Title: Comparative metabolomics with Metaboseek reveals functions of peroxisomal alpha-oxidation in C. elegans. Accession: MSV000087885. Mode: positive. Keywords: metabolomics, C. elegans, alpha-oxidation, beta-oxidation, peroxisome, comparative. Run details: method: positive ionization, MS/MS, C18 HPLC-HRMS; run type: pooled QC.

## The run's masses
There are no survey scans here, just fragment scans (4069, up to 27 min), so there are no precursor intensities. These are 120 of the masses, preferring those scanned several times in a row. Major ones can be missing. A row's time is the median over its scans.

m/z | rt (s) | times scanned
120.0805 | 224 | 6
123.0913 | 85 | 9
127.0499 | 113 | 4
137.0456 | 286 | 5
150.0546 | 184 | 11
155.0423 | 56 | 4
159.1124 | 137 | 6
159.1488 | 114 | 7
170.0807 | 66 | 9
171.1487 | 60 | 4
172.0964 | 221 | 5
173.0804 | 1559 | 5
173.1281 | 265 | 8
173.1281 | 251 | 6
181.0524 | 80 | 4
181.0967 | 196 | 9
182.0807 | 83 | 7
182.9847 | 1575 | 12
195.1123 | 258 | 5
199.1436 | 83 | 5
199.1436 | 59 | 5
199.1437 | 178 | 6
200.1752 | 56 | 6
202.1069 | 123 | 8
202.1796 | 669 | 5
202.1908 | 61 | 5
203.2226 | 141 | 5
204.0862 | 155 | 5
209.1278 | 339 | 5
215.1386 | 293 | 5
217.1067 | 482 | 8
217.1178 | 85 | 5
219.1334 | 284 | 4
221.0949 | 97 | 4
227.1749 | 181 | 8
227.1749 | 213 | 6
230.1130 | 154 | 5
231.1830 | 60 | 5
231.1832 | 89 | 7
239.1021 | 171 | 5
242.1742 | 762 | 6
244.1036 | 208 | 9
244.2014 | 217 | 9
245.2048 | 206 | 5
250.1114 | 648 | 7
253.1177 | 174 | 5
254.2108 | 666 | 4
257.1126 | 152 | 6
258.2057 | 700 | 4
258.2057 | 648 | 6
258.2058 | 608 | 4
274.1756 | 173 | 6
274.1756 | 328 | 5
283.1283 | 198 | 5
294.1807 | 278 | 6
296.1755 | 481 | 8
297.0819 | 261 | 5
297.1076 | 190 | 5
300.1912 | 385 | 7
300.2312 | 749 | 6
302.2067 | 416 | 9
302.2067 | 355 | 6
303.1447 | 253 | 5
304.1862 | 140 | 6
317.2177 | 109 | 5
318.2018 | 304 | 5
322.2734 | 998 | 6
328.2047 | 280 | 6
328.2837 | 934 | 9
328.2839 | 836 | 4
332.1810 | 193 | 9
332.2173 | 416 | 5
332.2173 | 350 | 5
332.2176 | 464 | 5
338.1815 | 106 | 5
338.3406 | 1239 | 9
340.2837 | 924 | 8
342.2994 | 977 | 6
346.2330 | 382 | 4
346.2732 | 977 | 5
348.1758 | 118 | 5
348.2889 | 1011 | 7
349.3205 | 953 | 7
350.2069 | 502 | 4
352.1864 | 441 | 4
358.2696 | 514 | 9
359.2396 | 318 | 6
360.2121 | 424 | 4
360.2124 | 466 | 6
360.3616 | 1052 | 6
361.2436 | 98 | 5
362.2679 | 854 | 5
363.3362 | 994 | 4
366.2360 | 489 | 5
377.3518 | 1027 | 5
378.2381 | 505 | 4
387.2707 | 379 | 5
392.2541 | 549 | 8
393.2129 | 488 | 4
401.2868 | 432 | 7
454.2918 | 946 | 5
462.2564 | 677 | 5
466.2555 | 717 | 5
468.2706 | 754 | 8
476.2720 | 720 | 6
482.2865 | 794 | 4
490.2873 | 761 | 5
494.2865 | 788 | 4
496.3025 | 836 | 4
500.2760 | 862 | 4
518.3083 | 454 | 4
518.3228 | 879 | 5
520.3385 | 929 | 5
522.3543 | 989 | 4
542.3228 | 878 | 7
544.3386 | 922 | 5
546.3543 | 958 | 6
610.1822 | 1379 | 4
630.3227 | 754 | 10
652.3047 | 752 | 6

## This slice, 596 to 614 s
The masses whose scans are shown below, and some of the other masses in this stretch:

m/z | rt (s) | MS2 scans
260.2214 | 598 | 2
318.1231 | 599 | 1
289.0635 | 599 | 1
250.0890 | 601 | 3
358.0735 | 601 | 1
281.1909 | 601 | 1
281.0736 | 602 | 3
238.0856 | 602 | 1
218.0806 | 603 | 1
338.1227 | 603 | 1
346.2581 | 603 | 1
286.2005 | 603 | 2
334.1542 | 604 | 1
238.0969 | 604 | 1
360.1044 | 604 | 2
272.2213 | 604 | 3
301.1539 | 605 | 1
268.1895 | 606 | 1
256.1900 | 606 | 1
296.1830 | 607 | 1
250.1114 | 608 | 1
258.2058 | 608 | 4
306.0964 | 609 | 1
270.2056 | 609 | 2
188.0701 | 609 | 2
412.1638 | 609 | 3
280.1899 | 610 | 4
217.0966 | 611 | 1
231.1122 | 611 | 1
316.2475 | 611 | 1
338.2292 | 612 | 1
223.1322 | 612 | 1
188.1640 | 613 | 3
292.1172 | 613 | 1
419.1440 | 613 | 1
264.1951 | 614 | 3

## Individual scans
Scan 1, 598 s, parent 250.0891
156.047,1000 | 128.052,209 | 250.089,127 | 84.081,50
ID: Candidate ion formulas, none certain: C13H16NO2S+ 0.90. The first would be C13H15NO2S as [M+H]+. Assuming C13H16NO2S+: assigned product ions: 156.047 C7H10NOS+, 128.052 C6H10NS+, 84.081 C5H10N+.

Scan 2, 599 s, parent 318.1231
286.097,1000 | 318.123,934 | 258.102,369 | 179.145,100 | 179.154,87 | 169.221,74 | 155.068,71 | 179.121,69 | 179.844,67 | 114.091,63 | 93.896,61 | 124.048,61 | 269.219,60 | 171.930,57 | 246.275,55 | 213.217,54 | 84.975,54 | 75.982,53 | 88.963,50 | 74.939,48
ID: Precursor loses CH4O to 286.097, C2H4O2 to 258.102. Small ions: 114.091 C6H12NO+. Candidate ion formulas, none certain: C19H16N3O2+ 0.21.

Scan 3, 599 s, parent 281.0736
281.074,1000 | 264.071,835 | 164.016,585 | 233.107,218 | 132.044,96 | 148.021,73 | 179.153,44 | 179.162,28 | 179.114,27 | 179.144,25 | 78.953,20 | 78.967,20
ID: Likely formula C16H12N2OS ([M+H]+, ion C16H13N2OS+). (p = 0.97).
Peaks:
132.044 = C8H6NO+ (C8H7NS lost)
148.021 = C8H6NS+ (C8H7NO lost)
164.016 = C8H6NOS+ (C8H7N lost)
233.107 = C16H13N2+ (OS lost)
264.071 = C16H12N2S+•
281.074 = C16H13N2OS+ (precursor)
Chance of each structure for C16H12N2OS [M+H]+:
34% 3-(1H-indol-3-ylsulfinyl)-1H-indole, O=S(c1c[nH]c2ccccc12)c1c[nH]c2ccccc12
10% 2-(1H-indol-2-ylsulfinyl)-1H-indole, O=S(c1cc2ccccc2[nH]1)c1cc2ccccc2[nH]1
56% not listed

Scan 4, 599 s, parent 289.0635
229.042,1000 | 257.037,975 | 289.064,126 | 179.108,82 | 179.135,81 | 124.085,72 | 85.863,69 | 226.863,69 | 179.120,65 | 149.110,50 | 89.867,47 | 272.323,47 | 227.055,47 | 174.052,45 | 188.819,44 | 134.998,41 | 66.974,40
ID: Likely formula C14H12N2O3S ([M+H]+, ion C14H13N2O3S+). (p = 0.79).
Peaks:
229.042 = C12H9N2OS+ (C2H4O2 lost)
257.037 = C13H9N2O2S+ (CH4O lost)
289.064 = C14H13N2O3S+ (precursor)

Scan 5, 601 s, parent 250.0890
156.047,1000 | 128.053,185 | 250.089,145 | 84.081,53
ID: Candidate ion formulas, none certain: C13H16NO2S+ 0.89. The first would be C13H15NO2S as [M+H]+. Assuming C13H16NO2S+: assigned product ions: 156.047 C7H10NOS+, 128.053 C6H10NS+, 84.081 C5H10N+.

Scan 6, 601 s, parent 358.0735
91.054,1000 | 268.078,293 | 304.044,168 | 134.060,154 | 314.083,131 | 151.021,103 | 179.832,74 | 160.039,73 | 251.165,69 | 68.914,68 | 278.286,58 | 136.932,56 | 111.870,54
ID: Precursor loses CO2 to 314.083. Small ions: 91.054 C7H7+. Candidate ion formulas, none certain: C18H16NO5S+ 0.33.

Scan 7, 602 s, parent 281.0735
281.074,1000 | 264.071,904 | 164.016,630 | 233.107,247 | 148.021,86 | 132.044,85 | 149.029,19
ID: Likely formula C16H12N2OS ([M+H]+, ion C16H13N2OS+). (p = 0.98).
Peaks:
132.044 = C8H6NO+ (C8H7NS lost)
148.021 = C8H6NS+ (C8H7NO lost)
164.016 = C8H6NOS+ (C8H7N lost)
233.107 = C16H13N2+ (OS lost)
264.071 = C16H12N2S+•
281.074 = C16H13N2OS+ (precursor)
Chance of each structure for C16H12N2OS [M+H]+:
34% 3-(1H-indol-3-ylsulfinyl)-1H-indole, O=S(c1c[nH]c2ccccc12)c1c[nH]c2ccccc12
10% 2-(1H-indol-2-ylsulfinyl)-1H-indole, O=S(c1cc2ccccc2[nH]1)c1cc2ccccc2[nH]1
56% not listed

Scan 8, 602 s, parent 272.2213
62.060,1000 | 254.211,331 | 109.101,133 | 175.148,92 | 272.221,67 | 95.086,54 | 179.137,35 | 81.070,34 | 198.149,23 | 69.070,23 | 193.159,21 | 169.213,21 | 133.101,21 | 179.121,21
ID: Likely formula C15H29NO3 ([M+H]+, ion C15H30NO3+). (p = 0.85).
Peaks:
62.060 = C2H8NO+
95.086 = C7H11+ (C8H19NO3 lost)
109.101 = C8H13+ (C7H17NO3 lost)
175.148 = C13H19+
254.211 = C15H28NO2+ (H2O lost)
272.221 = C15H30NO3+ (precursor)
Chance of each structure for C15H29NO3 [M+H]+:
14% CC(=O)CCCCCCCCCCC(=O)NCCO (in silico)
86% not listed

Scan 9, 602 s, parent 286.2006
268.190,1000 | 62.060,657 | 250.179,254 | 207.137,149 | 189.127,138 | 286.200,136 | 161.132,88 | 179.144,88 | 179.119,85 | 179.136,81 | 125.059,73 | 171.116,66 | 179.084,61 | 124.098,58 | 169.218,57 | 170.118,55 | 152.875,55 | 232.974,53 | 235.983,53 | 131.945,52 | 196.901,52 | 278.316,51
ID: Ion formula C15H28NO4+; adduct and structure open. (p = 1.00).
Peaks:
62.060 = C2H8NO+
125.059 = C7H9O2+ (C8H19NO2 lost)
161.132 = C12H17+
170.118 = C9H16NO2+ (C6H12O2 lost)
171.116 = C13H15+
189.127 = C13H17O+
207.137 = C13H19O2+
250.179 = C15H24NO2+ (2 H2O lost)
268.190 = C15H26NO3+ (H2O lost)
286.200 = C15H28NO4+ (precursor)

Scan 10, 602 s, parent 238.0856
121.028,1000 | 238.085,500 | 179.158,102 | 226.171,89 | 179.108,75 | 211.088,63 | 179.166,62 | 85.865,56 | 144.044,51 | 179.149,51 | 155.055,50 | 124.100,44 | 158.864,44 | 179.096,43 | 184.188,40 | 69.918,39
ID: Tentative composition C15H12NO2+. (p = 0.73).
Peaks:
121.028 = C7H5O2+ (C8H7N lost)
144.044 = C9H6NO+ (C6H6O lost)
238.085 = C15H12NO2+ (precursor)

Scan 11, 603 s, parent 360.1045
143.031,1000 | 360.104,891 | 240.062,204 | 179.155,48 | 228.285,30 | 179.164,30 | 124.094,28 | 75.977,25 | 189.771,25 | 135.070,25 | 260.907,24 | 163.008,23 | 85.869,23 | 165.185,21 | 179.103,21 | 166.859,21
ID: Tentative composition C16H19NNaO7+. (p = 0.70).
Peaks:
143.031 = C4H8NaO4+
240.062 = C12H11NNaO3+ (C4H8O4 lost)
360.104 = C16H19NNaO7+ (precursor)

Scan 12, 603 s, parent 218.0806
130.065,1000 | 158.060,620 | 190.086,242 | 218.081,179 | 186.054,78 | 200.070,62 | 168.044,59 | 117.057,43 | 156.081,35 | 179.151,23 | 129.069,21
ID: Ion formula C12H12NO3+; adduct and structure open. (p = 1.00).
Peaks:
130.065 = C9H8N+ (C3H4O3 lost)
158.060 = C10H8NO+ (C2H4O2 lost)
168.044 = C11H6NO+
186.054 = C11H8NO2+ (CH4O lost)
190.086 = C11H12NO2+ (CO lost)
200.070 = C12H10NO2+ (H2O lost)
218.081 = C12H12NO3+ (precursor)

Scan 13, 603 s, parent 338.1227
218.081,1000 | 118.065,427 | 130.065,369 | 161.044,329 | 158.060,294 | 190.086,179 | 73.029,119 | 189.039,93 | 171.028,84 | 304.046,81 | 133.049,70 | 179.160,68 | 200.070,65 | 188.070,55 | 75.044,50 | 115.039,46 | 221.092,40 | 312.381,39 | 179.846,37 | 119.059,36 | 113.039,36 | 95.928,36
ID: Likely formula C16H19NO7 ([M+H]+, ion C16H20NO7+). (p = 0.95).
Peaks:
73.029 = C3H5O2+
75.044 = C3H7O2+
115.039 = C5H7O3+
118.065 = C8H8N+
130.065 = C9H8N+
133.049 = C5H9O4+
158.060 = C10H8NO+ (C6H12O6 lost)
161.044 = C6H9O5+ (C10H11NO2 lost)
171.028 = C7H7O5+ (C9H13NO2 lost)
188.070 = C11H10NO2+ (C5H10O5 lost)
189.039 = C7H9O6+ (C9H11NO lost)
190.086 = C11H12NO2+ (C5H8O5 lost)
200.070 = C12H10NO2+ (C4H10O5 lost)
218.081 = C12H12NO3+ (C4H8O4 lost)

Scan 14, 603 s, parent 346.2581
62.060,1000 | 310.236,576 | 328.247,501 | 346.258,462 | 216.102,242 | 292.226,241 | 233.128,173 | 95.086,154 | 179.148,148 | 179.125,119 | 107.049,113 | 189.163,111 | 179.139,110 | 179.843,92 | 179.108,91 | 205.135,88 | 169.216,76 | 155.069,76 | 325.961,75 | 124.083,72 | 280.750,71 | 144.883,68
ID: Likely formula C18H35NO5 ([M+H]+, ion C18H36NO5+). (p = 0.83).
Peaks:
62.060 = C2H8NO+
95.086 = C7H11+
107.049 = C7H7O+
155.069 = C8H11O3+
189.163 = C14H21+
292.226 = C18H30NO2+ (3 H2O lost)
310.236 = C18H32NO3+ (2 H2O lost)
328.247 = C18H34NO4+ (H2O lost)
346.258 = C18H36NO5+ (precursor)
Chance of each structure for C18H35NO5 [M+H]+:
21% Broussonetine C, O=C(CCCO)CCCCCCCCCC1NC(CO)C(O)C1O
15% Broussonetine D, O=C(CCCCO)CCCCCCCCC1NC(CO)C(O)C1O
3% CC1NC(CCC(O)CCCCCCC(O)CC(=O)O)CCC1O
61% not listed

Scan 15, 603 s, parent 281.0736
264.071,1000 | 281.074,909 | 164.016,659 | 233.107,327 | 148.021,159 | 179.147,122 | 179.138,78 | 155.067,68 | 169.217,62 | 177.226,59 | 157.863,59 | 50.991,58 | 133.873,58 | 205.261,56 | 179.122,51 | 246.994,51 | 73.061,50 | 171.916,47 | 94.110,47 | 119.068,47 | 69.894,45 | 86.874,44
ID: Candidate ion formulas, none certain: C16H13N2OS+ 0.71. The first would be C16H12N2OS as [M+H]+. Assuming C16H13N2OS+: fragments: 233.107 C16H13N2+, 164.016 C8H6NOS+, 148.021 C8H6NS+, 50.991 H3OS+.

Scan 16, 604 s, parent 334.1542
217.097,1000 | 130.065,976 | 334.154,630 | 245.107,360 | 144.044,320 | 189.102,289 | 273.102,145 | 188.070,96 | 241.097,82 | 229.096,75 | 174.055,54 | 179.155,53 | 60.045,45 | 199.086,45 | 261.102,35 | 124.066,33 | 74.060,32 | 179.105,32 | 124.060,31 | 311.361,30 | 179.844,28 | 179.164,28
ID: Likely formula C20H19N3O2 ([M+H]+, ion C20H20N3O2+). (p = 0.96). Likely class: Indoles and derivatives.
Peaks:
60.045 = C2H6NO+
130.065 = C9H8N+
144.044 = C9H6NO+ (C11H14N2O lost)
174.055 = C10H8NO2+ (C10H12N2 lost)
188.070 = C11H10NO2+ (C9H10N2 lost)
189.102 = C11H13N2O+ (C9H7NO lost)
199.086 = C12H11N2O+ (C8H9NO lost)
217.097 = C12H13N2O2+ (C8H7N lost)
229.096 = C13H13N2O2+ (C7H7N lost)
241.097 = C14H13N2O2+ (C6H7N lost)
245.107 = C17H13N2+ (C3H7NO2 lost)
273.102 = C18H13N2O+ (C2H7NO lost)
334.154 = C20H20N3O2+ (precursor)

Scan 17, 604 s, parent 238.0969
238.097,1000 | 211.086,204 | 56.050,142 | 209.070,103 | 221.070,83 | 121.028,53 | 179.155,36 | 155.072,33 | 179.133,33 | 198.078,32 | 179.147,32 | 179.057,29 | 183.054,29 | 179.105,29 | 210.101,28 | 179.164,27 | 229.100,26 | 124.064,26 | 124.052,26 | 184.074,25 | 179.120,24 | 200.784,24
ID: Likely formula C14H11N3O ([M+H]+, ion C14H12N3O+). (p = 0.82).
Peaks:
56.050 = C3H6N+ (C11H6N2O lost)
155.072 = C11H9N+•
183.054 = C11H7N2O+ (C3H5N lost)
198.078 = C12H10N2O+•
209.070 = C13H9N2O+ (CH3N lost)
210.101 = C13H12N3+ (CO lost)
211.086 = C13H11N2O+ (HCN lost)
221.070 = C14H9N2O+ (NH3 lost)
238.097 = C14H12N3O+ (precursor)

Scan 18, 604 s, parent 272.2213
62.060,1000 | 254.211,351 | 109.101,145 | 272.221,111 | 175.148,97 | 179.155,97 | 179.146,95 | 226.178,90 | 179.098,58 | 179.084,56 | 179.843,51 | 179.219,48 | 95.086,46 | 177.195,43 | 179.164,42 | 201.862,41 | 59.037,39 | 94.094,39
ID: Likely formula C15H29NO3 ([M+H]+, ion C15H30NO3+). (p = 0.82).
Peaks:
62.060 = C2H8NO+
95.086 = C7H11+ (C8H19NO3 lost)
109.101 = C8H13+ (C7H17NO3 lost)
175.148 = C13H19+
254.211 = C15H28NO2+ (H2O lost)
272.221 = C15H30NO3+ (precursor)
Chance of each structure for C15H29NO3 [M+H]+:
14% CC(=O)CCCCCCCCCCC(=O)NCCO (in silico)
86% not listed

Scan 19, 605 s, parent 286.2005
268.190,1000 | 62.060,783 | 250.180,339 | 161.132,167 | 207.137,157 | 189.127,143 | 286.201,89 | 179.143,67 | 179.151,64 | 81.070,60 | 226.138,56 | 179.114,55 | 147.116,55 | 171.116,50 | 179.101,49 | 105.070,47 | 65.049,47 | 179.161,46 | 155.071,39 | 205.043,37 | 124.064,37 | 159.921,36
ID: Ion formula C15H28NO4+; adduct and structure open. (p = 1.00).
Peaks:
62.060 = C2H8NO+
81.070 = C6H9+
105.070 = C8H9+
147.116 = C11H15+
161.132 = C12H17+
171.116 = C13H15+
179.143 = C12H19O+ (C3H9NO3 lost)
189.127 = C13H17O+
207.137 = C13H19O2+
250.180 = C15H24NO2+ (2 H2O lost)
268.190 = C15H26NO3+ (H2O lost)
286.201 = C15H28NO4+ (precursor)

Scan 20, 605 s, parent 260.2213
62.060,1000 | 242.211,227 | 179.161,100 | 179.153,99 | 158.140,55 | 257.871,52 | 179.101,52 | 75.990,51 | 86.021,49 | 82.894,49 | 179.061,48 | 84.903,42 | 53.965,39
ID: Likely formula C14H29NO3 ([M+H]+, ion C14H30NO3+). (p = 0.81).
Peaks:
62.060 = C2H8NO+ (C12H22O2 lost)
242.211 = C14H28NO2+ (H2O lost)
Chance of each structure for C14H29NO3 [M+H]+:
13% CCCCCCCCCC(O)CC(=O)NCCO (in silico)
87% not listed

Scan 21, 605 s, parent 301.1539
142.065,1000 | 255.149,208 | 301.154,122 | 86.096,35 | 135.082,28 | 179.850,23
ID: Likely formula C17H20N2O3 ([M+H]+, ion C17H21N2O3+). (p = 0.92).
Peaks:
142.065 = C10H8N+ (C7H13NO3 lost)
255.149 = C16H19N2O+ (CH2O2 lost)
301.154 = C17H21N2O3+ (precursor)

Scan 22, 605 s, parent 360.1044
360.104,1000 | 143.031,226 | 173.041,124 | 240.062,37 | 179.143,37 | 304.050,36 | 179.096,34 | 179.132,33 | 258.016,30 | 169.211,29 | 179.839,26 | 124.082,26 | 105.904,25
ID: Appears at about the same time as scan 13, and the two masses fit one molecule, C16H19NO7, as [M+H]+ there and [M+Na]+ here. The ion is then C16H19NNaO7+.
Peaks:
143.031 = C4H8NaO4+
173.041 = C5H10NaO5+ (C11H9NO2 lost)
240.062 = C12H11NNaO3+ (C4H8O4 lost)
360.104 = C16H19NNaO7+ (precursor)

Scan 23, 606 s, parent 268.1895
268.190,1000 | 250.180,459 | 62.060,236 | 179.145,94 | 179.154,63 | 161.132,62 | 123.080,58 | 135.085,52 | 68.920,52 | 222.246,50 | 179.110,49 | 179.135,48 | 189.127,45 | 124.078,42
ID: Precursor loses H2O to 250.180. Small ions: 161.132 C12H17+.

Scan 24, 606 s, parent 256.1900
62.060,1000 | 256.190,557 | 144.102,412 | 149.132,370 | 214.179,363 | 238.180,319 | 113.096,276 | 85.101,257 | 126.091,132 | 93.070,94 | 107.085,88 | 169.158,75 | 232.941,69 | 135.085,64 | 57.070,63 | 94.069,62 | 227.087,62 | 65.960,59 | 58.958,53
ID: Ion formula C14H26NO3+; adduct and structure open. (p = 0.98).
Peaks:
57.070 = C4H9+ (C10H17NO3 lost)
62.060 = C2H8NO+ (C12H18O2 lost)
85.101 = C6H13+ (C8H13NO3 lost)
93.070 = C7H9+ (C7H17NO3 lost)
107.085 = C8H11+ (C6H15NO3 lost)
113.096 = C7H13O+ (C7H13NO2 lost)
126.091 = C7H12NO+ (C7H14O2 lost)
144.102 = C7H14NO2+ (C7H12O lost)
149.132 = C11H17+ (C3H9NO3 lost)
169.158 = C11H21O+ (C3H5NO2 lost)
214.179 = C12H24NO2+ (C2H2O lost)
238.180 = C14H24NO2+ (H2O lost)
256.190 = C14H26NO3+ (precursor)

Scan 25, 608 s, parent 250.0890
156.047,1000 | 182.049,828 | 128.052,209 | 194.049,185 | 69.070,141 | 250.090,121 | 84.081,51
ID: Small ions: 84.081 C5H10N+, 69.070 C5H9+.

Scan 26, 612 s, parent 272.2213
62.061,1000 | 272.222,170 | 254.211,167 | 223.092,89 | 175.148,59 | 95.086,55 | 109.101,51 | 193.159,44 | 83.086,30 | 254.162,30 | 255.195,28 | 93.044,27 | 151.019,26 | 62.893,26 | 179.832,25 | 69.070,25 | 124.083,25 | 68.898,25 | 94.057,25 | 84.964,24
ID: Likely formula C15H29NO3 ([M+H]+, ion C15H30NO3+). (p = 0.84).
Peaks:
62.061 = C2H8NO+
95.086 = C7H11+ (C8H19NO3 lost)
109.101 = C8H13+ (C7H17NO3 lost)
175.148 = C13H19+
193.159 = C13H21O+
254.211 = C15H28NO2+ (H2O lost)
272.222 = C15H30NO3+ (precursor)
Chance of each structure for C15H29NO3 [M+H]+:
14% CC(=O)CCCCCCCCCCC(=O)NCCO (in silico)
86% not listed

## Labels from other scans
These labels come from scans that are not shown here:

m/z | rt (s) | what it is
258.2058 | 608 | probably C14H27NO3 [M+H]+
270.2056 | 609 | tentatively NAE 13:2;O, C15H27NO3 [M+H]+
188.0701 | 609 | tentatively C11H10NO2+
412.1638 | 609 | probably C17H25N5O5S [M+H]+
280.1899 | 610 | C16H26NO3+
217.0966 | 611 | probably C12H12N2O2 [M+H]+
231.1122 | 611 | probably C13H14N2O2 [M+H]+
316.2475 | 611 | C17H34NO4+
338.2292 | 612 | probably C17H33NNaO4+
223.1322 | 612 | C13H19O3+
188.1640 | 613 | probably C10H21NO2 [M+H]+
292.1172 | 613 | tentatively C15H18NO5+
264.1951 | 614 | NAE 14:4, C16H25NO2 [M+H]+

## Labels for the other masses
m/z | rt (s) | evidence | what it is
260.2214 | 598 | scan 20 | probably C14H29NO3 [M+H]+
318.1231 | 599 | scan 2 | unlabelled
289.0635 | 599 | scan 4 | probably C14H12N2O3S [M+H]+
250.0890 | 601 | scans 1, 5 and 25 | unlabelled
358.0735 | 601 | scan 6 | unlabelled
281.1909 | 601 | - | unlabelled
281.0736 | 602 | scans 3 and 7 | probably C16H12N2OS [M+H]+
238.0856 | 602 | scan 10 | tentatively C15H12NO2+
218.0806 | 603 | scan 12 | C12H12NO3+
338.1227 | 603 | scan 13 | probably C16H19NO7 [M+H]+
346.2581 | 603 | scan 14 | probably C18H35NO5 [M+H]+
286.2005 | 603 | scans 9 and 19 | C15H28NO4+
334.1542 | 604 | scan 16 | probably C20H19N3O2 [M+H]+
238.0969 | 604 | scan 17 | probably C14H11N3O [M+H]+
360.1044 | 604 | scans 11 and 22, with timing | probably [M+Na]+ of the molecule that gives 338.1227 (C16H19NO7)
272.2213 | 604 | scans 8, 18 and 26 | probably C15H29NO3 [M+H]+
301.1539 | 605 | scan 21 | probably C17H20N2O3 [M+H]+
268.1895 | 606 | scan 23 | unlabelled
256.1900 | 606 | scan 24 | C14H26NO3+
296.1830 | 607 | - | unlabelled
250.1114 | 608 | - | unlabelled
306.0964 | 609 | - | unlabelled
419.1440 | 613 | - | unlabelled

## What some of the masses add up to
- At 603 s, 2 masses probably come from one molecule, C16H19NO7: 338.1227 [M+H]+ and 360.1044 [M+Na]+.